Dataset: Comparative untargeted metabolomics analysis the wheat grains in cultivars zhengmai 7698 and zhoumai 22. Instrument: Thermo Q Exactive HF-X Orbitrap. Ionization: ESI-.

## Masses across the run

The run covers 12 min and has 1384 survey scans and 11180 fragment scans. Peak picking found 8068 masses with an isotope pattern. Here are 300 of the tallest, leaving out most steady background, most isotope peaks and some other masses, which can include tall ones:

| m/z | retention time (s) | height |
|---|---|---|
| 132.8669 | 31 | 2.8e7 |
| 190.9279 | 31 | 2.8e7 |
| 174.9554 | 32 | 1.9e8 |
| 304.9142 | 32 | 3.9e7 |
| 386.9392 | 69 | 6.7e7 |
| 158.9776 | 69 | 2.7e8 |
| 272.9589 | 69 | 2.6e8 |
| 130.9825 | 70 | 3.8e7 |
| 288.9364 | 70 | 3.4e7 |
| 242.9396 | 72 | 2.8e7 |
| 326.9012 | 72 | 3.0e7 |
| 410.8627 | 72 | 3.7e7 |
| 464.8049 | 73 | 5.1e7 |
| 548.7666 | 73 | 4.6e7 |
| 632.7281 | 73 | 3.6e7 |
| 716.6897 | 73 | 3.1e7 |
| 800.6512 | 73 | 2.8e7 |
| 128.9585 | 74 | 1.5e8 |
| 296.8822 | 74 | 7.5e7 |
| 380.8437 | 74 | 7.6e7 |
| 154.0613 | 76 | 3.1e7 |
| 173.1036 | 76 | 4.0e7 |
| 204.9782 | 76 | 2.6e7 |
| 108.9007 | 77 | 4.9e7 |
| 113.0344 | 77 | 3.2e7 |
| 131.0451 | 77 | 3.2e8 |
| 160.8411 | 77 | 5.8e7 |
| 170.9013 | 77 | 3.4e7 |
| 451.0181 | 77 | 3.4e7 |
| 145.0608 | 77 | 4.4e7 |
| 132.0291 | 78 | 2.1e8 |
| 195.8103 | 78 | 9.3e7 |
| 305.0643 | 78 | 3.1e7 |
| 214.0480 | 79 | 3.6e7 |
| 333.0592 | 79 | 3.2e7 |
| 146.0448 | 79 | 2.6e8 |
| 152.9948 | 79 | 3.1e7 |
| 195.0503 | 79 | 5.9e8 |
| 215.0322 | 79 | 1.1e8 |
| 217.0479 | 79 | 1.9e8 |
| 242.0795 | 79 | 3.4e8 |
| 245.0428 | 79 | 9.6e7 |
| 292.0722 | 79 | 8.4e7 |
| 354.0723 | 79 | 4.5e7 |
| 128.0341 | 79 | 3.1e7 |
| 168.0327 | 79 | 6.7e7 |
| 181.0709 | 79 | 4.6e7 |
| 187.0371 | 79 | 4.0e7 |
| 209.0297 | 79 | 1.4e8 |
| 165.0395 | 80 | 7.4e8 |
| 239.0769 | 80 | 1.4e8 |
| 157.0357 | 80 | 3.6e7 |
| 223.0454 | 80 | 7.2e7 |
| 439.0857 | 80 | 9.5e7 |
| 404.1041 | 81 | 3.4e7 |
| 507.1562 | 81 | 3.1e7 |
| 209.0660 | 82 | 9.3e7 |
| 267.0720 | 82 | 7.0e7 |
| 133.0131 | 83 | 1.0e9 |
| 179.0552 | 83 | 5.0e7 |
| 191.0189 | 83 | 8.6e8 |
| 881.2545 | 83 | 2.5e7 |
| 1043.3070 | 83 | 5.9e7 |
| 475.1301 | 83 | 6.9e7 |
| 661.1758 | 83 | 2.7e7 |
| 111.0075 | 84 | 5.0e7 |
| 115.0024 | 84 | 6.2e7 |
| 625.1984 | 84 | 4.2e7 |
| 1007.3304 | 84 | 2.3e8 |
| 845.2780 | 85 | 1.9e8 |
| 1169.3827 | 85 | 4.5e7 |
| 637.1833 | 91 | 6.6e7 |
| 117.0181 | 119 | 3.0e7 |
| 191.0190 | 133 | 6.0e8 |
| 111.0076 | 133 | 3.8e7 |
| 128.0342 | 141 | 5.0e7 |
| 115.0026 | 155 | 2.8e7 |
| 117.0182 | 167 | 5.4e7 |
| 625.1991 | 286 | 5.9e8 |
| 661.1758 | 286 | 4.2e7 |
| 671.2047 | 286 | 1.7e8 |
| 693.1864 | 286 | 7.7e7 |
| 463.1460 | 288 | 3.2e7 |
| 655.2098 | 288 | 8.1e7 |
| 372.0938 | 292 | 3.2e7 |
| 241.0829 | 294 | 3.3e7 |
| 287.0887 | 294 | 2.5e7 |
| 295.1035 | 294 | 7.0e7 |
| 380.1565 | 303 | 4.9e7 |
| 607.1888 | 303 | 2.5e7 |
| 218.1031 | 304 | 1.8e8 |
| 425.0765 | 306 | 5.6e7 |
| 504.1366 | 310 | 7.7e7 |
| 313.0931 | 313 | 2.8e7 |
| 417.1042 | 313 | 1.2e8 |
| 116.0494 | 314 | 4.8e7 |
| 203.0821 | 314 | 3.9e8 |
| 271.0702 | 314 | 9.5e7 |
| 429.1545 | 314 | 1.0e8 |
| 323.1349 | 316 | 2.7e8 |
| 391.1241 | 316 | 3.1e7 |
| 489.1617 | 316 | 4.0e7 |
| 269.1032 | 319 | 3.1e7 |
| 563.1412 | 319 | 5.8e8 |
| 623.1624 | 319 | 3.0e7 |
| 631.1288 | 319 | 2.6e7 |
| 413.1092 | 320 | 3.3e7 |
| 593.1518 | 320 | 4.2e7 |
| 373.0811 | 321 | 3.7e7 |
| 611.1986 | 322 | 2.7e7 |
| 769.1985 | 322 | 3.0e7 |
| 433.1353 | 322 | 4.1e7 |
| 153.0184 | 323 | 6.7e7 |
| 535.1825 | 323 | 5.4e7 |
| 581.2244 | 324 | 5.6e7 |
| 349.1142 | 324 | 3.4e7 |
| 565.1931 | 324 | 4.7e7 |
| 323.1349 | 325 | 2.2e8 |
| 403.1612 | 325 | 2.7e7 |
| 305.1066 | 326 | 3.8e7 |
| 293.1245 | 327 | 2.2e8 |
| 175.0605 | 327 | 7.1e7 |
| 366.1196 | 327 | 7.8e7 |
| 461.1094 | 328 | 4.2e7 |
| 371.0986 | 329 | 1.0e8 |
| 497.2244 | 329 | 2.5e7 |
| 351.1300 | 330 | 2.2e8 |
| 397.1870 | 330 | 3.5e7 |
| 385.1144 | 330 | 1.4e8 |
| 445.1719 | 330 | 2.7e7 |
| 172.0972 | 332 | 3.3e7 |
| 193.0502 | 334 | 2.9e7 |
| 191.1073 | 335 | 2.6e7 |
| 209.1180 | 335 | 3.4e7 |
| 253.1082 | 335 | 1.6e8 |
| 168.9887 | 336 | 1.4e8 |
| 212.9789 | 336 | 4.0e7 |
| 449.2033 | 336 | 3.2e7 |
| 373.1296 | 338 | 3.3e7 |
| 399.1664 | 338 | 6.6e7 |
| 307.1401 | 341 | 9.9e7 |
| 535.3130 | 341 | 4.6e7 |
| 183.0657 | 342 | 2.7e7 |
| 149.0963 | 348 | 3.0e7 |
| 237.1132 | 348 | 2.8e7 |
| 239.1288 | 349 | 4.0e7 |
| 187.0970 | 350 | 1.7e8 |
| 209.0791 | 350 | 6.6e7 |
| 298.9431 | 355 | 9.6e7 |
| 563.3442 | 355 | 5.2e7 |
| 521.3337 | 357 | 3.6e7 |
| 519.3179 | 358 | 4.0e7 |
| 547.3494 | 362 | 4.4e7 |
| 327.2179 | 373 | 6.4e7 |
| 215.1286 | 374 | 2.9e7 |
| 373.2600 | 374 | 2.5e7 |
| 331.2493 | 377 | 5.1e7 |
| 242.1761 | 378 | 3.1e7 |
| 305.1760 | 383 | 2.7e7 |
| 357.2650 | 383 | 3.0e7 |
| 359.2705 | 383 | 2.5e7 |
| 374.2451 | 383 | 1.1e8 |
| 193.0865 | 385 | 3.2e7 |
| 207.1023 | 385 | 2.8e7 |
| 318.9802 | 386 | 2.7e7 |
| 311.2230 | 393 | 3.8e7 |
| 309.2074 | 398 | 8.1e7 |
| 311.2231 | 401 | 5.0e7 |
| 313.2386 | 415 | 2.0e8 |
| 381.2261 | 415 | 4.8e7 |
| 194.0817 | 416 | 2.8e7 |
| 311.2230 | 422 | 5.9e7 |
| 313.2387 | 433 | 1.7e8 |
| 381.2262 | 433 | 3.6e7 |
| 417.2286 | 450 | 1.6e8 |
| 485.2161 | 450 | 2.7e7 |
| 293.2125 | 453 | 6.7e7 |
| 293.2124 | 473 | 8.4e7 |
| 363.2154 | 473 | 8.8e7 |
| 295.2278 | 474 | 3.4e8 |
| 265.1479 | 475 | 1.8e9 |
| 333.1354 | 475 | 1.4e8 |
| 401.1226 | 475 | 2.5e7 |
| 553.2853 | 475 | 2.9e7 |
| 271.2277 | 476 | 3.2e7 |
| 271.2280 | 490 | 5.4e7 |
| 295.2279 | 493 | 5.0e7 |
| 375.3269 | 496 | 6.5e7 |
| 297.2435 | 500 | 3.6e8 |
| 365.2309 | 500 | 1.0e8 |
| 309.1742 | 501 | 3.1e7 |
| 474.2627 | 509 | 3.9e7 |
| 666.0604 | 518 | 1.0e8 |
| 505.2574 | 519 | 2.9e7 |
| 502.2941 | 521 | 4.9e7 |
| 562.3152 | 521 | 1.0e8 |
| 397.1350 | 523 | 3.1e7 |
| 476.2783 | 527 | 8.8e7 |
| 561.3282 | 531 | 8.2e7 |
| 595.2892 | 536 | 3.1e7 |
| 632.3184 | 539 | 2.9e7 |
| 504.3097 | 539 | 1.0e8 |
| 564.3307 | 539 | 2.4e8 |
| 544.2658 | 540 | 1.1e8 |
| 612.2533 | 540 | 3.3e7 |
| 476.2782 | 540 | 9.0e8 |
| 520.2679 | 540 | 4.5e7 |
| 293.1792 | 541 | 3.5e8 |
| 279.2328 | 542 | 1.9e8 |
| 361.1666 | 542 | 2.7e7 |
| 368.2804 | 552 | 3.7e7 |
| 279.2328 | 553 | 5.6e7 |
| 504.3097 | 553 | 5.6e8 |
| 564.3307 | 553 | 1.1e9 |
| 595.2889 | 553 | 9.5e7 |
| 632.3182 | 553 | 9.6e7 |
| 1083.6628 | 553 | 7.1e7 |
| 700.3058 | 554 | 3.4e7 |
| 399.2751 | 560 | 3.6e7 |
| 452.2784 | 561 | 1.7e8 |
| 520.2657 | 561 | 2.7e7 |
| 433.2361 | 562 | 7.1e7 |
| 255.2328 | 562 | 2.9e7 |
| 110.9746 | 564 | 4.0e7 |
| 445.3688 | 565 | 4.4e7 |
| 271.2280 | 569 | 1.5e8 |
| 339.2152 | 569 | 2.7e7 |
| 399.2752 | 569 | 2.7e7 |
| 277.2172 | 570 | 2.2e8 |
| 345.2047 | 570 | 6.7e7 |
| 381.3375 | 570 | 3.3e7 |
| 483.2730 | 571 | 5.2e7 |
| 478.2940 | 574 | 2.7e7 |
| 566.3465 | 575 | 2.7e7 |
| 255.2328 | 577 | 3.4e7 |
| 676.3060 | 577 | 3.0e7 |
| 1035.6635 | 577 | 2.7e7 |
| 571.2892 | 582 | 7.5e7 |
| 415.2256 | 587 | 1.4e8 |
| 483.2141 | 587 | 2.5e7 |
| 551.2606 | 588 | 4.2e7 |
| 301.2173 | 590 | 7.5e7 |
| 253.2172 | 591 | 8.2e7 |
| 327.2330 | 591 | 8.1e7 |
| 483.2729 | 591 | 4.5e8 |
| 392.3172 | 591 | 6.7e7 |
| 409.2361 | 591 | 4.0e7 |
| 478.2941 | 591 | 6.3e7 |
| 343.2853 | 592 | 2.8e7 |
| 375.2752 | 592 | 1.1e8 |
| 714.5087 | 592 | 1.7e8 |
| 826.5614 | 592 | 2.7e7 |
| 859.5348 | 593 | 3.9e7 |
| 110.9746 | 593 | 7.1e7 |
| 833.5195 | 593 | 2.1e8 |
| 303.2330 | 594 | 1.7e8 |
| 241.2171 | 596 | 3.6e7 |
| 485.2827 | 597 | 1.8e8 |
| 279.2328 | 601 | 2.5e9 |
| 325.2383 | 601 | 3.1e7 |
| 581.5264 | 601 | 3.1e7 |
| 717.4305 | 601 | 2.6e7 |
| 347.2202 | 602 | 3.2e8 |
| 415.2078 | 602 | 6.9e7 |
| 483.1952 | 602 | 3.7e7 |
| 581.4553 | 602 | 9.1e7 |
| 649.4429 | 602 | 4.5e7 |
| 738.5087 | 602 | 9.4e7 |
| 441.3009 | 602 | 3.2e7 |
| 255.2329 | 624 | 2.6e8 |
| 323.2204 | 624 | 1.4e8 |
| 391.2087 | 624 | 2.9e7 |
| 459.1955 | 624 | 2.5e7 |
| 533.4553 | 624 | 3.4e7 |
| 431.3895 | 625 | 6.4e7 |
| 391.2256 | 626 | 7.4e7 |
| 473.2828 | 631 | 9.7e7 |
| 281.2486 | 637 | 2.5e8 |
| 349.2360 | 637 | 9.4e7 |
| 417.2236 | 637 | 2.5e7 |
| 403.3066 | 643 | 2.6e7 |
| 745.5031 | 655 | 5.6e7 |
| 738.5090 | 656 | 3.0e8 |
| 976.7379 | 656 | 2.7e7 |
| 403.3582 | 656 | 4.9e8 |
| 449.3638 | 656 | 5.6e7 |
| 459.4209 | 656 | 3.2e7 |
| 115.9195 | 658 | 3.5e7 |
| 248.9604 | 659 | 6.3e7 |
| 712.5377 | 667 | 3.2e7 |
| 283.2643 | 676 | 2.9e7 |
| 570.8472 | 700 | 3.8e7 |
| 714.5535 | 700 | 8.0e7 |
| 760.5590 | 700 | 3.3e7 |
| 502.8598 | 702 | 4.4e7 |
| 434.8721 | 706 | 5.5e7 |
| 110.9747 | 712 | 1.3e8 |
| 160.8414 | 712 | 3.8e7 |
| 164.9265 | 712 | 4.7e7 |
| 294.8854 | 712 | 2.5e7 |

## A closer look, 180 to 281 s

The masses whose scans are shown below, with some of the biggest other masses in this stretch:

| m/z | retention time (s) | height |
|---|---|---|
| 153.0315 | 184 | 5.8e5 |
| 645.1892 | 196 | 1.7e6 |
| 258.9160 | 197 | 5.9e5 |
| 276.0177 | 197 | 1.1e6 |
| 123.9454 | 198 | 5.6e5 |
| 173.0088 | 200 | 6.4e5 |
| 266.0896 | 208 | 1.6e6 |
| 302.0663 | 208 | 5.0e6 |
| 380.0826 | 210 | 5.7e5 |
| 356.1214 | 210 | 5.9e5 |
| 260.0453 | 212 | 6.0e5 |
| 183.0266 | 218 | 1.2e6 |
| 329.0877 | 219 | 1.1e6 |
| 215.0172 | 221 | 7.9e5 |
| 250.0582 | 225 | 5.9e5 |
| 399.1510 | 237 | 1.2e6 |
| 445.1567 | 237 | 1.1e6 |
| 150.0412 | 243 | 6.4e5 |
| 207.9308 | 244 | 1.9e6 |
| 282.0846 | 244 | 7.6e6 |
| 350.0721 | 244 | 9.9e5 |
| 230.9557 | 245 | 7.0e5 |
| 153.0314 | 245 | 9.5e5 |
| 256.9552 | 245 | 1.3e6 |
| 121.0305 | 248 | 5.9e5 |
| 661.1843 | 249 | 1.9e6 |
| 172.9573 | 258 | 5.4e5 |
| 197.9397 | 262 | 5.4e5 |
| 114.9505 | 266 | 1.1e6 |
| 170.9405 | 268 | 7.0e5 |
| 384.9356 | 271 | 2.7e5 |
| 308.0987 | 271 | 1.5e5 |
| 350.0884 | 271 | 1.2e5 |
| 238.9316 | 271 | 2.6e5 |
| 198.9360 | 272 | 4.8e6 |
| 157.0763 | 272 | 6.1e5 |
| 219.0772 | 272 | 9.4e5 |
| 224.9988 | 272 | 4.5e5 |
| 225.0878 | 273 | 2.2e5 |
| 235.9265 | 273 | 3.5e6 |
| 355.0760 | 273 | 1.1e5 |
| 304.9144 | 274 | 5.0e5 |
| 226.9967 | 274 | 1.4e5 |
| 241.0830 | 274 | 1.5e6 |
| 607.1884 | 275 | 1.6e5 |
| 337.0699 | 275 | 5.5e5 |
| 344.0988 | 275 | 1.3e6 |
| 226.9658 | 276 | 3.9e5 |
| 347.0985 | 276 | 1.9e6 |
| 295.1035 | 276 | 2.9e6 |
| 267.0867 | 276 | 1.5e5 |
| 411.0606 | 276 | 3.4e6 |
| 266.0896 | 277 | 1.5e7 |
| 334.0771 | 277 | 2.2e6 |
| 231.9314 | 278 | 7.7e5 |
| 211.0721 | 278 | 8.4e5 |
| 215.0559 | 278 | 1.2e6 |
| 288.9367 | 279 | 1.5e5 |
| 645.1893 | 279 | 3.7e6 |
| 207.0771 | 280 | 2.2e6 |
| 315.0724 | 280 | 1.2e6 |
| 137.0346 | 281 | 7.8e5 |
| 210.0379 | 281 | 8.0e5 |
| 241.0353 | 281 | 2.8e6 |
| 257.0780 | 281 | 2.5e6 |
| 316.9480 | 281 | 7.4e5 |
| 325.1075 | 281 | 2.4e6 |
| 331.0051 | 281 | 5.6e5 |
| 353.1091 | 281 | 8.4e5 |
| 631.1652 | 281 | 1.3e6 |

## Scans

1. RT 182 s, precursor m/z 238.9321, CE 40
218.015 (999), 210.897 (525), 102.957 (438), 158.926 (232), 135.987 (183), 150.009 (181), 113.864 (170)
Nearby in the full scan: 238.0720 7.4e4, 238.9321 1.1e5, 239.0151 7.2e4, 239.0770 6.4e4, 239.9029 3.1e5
Reads as inorganic or metal-containing ion. The spectrum may be mixed.

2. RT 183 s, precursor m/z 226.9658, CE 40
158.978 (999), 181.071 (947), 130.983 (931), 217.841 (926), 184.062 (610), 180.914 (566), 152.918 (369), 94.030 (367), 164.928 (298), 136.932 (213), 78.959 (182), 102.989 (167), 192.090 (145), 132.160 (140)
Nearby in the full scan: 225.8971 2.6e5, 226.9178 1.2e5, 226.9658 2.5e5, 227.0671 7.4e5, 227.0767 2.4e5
Reads as inorganic or metal-containing ion. This scan alone may not settle the call. The spectrum may be mixed.

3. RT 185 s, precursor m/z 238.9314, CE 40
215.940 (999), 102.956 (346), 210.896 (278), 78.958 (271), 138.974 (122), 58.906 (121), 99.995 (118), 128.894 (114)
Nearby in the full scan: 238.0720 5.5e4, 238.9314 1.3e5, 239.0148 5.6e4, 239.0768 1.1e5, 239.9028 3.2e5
Reads as inorganic or metal-containing ion. The spectrum may be mixed.

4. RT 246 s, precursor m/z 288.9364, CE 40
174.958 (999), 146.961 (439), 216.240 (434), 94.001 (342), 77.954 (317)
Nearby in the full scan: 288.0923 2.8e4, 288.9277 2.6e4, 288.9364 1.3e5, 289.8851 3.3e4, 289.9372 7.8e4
Reads as inorganic or metal-containing ion.

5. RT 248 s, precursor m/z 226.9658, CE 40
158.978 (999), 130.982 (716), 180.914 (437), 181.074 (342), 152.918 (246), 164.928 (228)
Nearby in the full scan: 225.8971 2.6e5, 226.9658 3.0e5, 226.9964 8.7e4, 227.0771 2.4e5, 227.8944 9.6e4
Reads as inorganic or metal-containing ion. The spectrum may be mixed.

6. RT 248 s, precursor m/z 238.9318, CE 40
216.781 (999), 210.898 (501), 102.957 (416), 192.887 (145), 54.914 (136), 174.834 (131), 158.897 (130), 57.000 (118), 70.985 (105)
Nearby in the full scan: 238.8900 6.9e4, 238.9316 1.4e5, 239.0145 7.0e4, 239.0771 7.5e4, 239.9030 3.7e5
Reads as inorganic or metal-containing ion. The spectrum may be mixed.

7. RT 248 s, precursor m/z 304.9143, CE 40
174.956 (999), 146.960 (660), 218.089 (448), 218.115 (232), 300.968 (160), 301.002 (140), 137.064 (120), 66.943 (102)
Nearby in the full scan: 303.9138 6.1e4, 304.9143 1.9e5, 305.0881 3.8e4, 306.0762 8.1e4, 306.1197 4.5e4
Reads as inorganic or metal-containing ion.

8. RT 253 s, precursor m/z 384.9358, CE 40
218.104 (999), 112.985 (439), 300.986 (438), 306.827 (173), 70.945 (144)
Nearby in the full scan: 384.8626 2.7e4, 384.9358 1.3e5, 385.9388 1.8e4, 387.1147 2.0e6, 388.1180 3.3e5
Reads as inorganic or metal-containing ion.

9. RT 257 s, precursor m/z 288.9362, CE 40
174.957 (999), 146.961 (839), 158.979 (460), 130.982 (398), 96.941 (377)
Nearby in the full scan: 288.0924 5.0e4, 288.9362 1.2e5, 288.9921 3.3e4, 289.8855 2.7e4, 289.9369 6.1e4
Reads as inorganic or metal-containing ion.

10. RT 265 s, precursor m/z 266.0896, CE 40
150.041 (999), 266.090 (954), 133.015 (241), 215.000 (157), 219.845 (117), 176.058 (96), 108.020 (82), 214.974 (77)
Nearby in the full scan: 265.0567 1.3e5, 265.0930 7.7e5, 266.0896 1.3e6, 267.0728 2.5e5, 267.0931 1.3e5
[M-H]- of 2'-Deoxyguanosine (C10H13N5O4); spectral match. N=c1nc(O)c2ncn(C3CC(O)C(CO)O3)c2[nH]1 Stereochemistry is not determined.
Fragment ions:
108.020 C4H2N3O-
150.041 C5H4N5O-
266.090 C10H12N5O4- precursor

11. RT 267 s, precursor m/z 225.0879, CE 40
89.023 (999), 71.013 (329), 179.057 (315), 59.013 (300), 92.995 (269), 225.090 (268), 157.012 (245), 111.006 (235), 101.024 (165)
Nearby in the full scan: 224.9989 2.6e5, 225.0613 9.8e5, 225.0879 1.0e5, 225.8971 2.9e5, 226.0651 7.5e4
Likely formula C10H14N2O4 ([M-H]-, ion C10H13N2O4-).
Fragment ions:
59.013 C2H3O2-
71.013 C3H3O2-
89.023 C3H5O3-
101.024 C4H5O3-
179.057 C9H9NO3-•
Possible structures for C10H14N2O4 [M-H]- (probability):
Porphobilinogen, NCc1[nH]cc(CCC(=O)O)c1CC(=O)O 10%
other 90%

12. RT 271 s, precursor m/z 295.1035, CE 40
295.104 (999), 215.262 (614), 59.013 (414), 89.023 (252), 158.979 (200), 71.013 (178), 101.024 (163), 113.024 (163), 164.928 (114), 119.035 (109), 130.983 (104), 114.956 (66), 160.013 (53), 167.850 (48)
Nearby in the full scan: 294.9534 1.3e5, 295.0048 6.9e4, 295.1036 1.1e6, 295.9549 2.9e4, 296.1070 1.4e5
No confident formula. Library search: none.

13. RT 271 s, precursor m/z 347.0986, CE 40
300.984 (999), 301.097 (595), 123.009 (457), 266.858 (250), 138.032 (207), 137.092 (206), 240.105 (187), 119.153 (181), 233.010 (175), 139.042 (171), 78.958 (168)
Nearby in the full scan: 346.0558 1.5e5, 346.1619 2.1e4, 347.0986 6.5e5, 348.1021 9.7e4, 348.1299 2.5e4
The ion is C14H19O10-. This scan alone may not settle the call. Much of the strong signal is not assigned to this ion.

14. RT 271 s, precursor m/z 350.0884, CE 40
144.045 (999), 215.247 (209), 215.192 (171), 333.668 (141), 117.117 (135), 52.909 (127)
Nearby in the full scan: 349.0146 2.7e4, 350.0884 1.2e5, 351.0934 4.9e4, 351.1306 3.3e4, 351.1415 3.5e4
Best ion formula, uncertain: C16H16NO8-. This scan alone may not settle the call.
Fragment ions:
144.045 C9H6NO-

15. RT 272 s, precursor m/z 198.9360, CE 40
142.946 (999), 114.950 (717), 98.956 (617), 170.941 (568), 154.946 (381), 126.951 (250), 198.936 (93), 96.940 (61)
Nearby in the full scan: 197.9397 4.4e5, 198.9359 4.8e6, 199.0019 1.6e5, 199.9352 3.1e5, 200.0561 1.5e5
Reads as inorganic or metal-containing ion.

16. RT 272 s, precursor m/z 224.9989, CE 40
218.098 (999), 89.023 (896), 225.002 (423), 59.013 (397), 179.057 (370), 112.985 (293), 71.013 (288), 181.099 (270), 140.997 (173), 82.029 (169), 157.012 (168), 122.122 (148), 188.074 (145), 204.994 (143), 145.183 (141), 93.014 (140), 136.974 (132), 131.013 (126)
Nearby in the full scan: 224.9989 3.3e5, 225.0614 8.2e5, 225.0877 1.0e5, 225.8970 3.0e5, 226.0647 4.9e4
No confident formula. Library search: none. The spectrum may be mixed.

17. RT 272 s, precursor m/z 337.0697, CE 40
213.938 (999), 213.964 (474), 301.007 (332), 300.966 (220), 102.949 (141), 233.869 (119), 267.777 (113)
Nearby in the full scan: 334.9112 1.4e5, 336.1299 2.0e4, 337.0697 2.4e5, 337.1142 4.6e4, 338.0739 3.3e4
Reads as inorganic or metal-containing ion.

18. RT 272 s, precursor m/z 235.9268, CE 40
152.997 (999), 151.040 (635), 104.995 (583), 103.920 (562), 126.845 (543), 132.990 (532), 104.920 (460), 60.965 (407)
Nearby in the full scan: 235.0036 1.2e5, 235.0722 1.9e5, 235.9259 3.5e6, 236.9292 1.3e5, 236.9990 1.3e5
Reads as inorganic or metal-containing ion. This scan alone may not settle the call.

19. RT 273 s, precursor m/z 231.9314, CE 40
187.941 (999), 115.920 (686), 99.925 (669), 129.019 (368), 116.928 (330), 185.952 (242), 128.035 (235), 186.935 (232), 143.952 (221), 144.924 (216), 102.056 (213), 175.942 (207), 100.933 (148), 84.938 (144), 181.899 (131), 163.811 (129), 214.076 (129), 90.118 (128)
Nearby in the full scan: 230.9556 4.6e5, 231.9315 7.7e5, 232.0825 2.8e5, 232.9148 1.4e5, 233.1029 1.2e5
Reads as inorganic or metal-containing ion.

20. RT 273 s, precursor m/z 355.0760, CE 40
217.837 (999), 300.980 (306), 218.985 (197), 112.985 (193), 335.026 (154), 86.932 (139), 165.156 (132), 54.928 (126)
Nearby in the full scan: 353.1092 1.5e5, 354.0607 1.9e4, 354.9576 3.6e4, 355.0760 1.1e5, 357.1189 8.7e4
Reads as inorganic or metal-containing ion.

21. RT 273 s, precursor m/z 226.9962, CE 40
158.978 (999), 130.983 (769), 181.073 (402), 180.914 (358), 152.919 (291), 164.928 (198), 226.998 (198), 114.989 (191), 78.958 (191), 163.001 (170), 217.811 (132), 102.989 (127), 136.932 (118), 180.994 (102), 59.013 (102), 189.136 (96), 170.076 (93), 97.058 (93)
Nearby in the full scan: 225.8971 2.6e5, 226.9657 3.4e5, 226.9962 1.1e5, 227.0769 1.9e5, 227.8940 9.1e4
Reads as inorganic or metal-containing ion. The spectrum may be mixed.

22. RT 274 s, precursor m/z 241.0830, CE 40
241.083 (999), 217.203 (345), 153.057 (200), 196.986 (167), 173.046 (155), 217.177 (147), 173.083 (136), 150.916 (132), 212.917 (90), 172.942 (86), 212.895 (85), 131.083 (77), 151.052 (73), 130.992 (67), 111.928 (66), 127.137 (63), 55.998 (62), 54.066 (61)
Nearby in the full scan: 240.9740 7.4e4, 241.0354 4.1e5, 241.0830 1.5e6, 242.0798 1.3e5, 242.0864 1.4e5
Reads as inorganic or metal-containing ion. This scan alone may not settle the call.

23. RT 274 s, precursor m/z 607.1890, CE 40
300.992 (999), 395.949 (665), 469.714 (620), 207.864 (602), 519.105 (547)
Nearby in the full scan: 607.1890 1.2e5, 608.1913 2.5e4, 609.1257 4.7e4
Best ion formula, uncertain: C25H35O17-. Another ion of the same compound would help confirm this. Much of the strong signal is not assigned to this ion.

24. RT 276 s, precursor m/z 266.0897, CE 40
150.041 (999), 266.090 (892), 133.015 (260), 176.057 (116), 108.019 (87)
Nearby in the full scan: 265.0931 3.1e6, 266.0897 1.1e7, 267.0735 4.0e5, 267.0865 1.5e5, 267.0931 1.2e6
Putatively 2'-Deoxyguanosine (C10H13N5O4, [M-H]-): N=c1nc(O)c2ncn(C3CC(O)C(CO)O3)c2[nH]1.
Fragment ions:
108.019 C4H2N3O-
150.041 C5H4N5O-
176.057 C7H6N5O-
266.090 C10H12N5O4- precursor

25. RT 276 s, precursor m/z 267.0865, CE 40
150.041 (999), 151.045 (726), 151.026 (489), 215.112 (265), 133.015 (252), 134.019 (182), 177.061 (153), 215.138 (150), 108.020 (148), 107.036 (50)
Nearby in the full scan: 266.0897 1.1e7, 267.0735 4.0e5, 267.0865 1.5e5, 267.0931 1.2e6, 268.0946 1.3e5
No confident formula. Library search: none. The spectrum may be mixed.

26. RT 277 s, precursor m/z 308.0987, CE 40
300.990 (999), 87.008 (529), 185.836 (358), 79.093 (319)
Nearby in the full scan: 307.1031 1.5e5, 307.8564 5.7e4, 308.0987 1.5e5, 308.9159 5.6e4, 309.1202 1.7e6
Best ion formula, uncertain: C11H18NO9-. Much of the strong signal is not assigned to this ion.

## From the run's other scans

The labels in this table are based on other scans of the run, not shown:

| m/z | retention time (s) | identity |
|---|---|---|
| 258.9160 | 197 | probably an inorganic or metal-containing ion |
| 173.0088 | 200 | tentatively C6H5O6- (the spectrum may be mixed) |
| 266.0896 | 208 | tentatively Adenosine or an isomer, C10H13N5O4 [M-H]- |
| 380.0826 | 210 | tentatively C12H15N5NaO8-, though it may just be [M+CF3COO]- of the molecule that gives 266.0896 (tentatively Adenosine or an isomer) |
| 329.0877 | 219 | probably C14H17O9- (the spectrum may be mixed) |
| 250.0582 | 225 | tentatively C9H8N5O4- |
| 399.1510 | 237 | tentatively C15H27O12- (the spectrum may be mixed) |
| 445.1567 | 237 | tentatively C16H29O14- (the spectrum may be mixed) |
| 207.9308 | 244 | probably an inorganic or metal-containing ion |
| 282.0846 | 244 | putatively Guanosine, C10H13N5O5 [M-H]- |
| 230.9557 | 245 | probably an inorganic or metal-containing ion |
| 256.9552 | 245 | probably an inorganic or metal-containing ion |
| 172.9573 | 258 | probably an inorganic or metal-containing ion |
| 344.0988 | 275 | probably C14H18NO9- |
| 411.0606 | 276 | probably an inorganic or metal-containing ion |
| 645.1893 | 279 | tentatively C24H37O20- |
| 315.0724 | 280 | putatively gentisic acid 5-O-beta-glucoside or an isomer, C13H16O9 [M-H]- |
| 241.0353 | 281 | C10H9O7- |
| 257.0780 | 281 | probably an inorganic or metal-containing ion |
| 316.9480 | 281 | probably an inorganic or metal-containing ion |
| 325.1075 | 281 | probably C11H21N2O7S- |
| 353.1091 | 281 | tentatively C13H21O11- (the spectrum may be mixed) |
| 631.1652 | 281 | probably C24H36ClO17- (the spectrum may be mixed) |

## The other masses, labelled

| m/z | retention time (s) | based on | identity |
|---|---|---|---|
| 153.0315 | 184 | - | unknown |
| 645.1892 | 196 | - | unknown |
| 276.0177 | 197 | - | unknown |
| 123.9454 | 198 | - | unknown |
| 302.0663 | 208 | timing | probably [M+Cl]- of the molecule that gives 266.0896 (tentatively Adenosine or an isomer) |
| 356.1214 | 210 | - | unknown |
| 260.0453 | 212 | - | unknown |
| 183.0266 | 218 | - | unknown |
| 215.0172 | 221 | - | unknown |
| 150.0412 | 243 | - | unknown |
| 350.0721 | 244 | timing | probably [M-H+HCOONa]- of the molecule that gives 282.0846 (putatively Guanosine) |
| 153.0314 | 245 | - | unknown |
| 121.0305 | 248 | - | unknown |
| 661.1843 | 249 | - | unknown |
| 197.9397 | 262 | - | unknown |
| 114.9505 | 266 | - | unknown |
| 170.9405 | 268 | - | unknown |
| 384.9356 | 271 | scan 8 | probably an inorganic or metal-containing ion |
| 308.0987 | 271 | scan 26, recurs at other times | tentatively C11H18NO9- (the spectrum may be mixed) (perhaps background, or a peak's tail) |
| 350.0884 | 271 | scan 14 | tentatively C16H16NO8- |
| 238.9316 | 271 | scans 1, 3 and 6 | probably an inorganic or metal-containing ion |
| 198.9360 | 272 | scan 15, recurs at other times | probably an inorganic or metal-containing ion (perhaps background, or a peak's tail) |
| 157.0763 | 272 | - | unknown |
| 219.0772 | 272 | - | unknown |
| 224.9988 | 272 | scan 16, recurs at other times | unknown (perhaps background, or a peak's tail) |
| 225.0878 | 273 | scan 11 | probably C10H14N2O4 [M-H]- |
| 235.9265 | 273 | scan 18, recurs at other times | probably an inorganic or metal-containing ion (perhaps background, or a peak's tail) |
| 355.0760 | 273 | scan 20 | probably an inorganic or metal-containing ion |
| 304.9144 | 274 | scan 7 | probably an inorganic or metal-containing ion |
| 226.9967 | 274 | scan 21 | probably an inorganic or metal-containing ion |
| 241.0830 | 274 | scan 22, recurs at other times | probably an inorganic or metal-containing ion (perhaps background, or a peak's tail) |
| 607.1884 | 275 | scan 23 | tentatively C25H35O17- (the spectrum may be mixed) |
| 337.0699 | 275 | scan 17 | probably an inorganic or metal-containing ion |
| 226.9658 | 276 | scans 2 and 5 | probably an inorganic or metal-containing ion |
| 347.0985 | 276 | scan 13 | probably C14H19O10- (the spectrum may be mixed) |
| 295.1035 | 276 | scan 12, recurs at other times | unknown (perhaps background, or a peak's tail) |
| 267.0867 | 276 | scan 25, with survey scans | probably an isotope peak of 266.0896 |
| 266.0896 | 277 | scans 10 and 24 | putatively 2'-Deoxyguanosine, C10H13N5O4 [M-H]- |
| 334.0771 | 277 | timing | probably [M-H+HCOONa]- of the molecule that gives 266.0896 (putatively 2'-Deoxyguanosine) |
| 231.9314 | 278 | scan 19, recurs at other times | probably an inorganic or metal-containing ion (perhaps background, or a peak's tail) |
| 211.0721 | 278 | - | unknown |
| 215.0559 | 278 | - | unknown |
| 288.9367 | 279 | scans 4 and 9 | probably an inorganic or metal-containing ion |
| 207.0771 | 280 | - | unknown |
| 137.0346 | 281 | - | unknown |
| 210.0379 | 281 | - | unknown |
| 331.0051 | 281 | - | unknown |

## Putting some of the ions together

- At 208 s, 2 masses probably come from one molecule, tentatively Adenosine or an isomer (C10H13N5O4): 266.0896 [M-H]- and 302.0663 [M+Cl]-.
- At 244 s, 2 masses probably come from one molecule, putatively Guanosine (C10H13N5O5): 282.0846 [M-H]- and 350.0721 [M-H+HCOONa]-.
- At 277 s, 2 masses probably come from one molecule, putatively 2'-Deoxyguanosine (C10H13N5O4): 266.0896 [M-H]- and 334.0771 [M-H+HCOONa]-.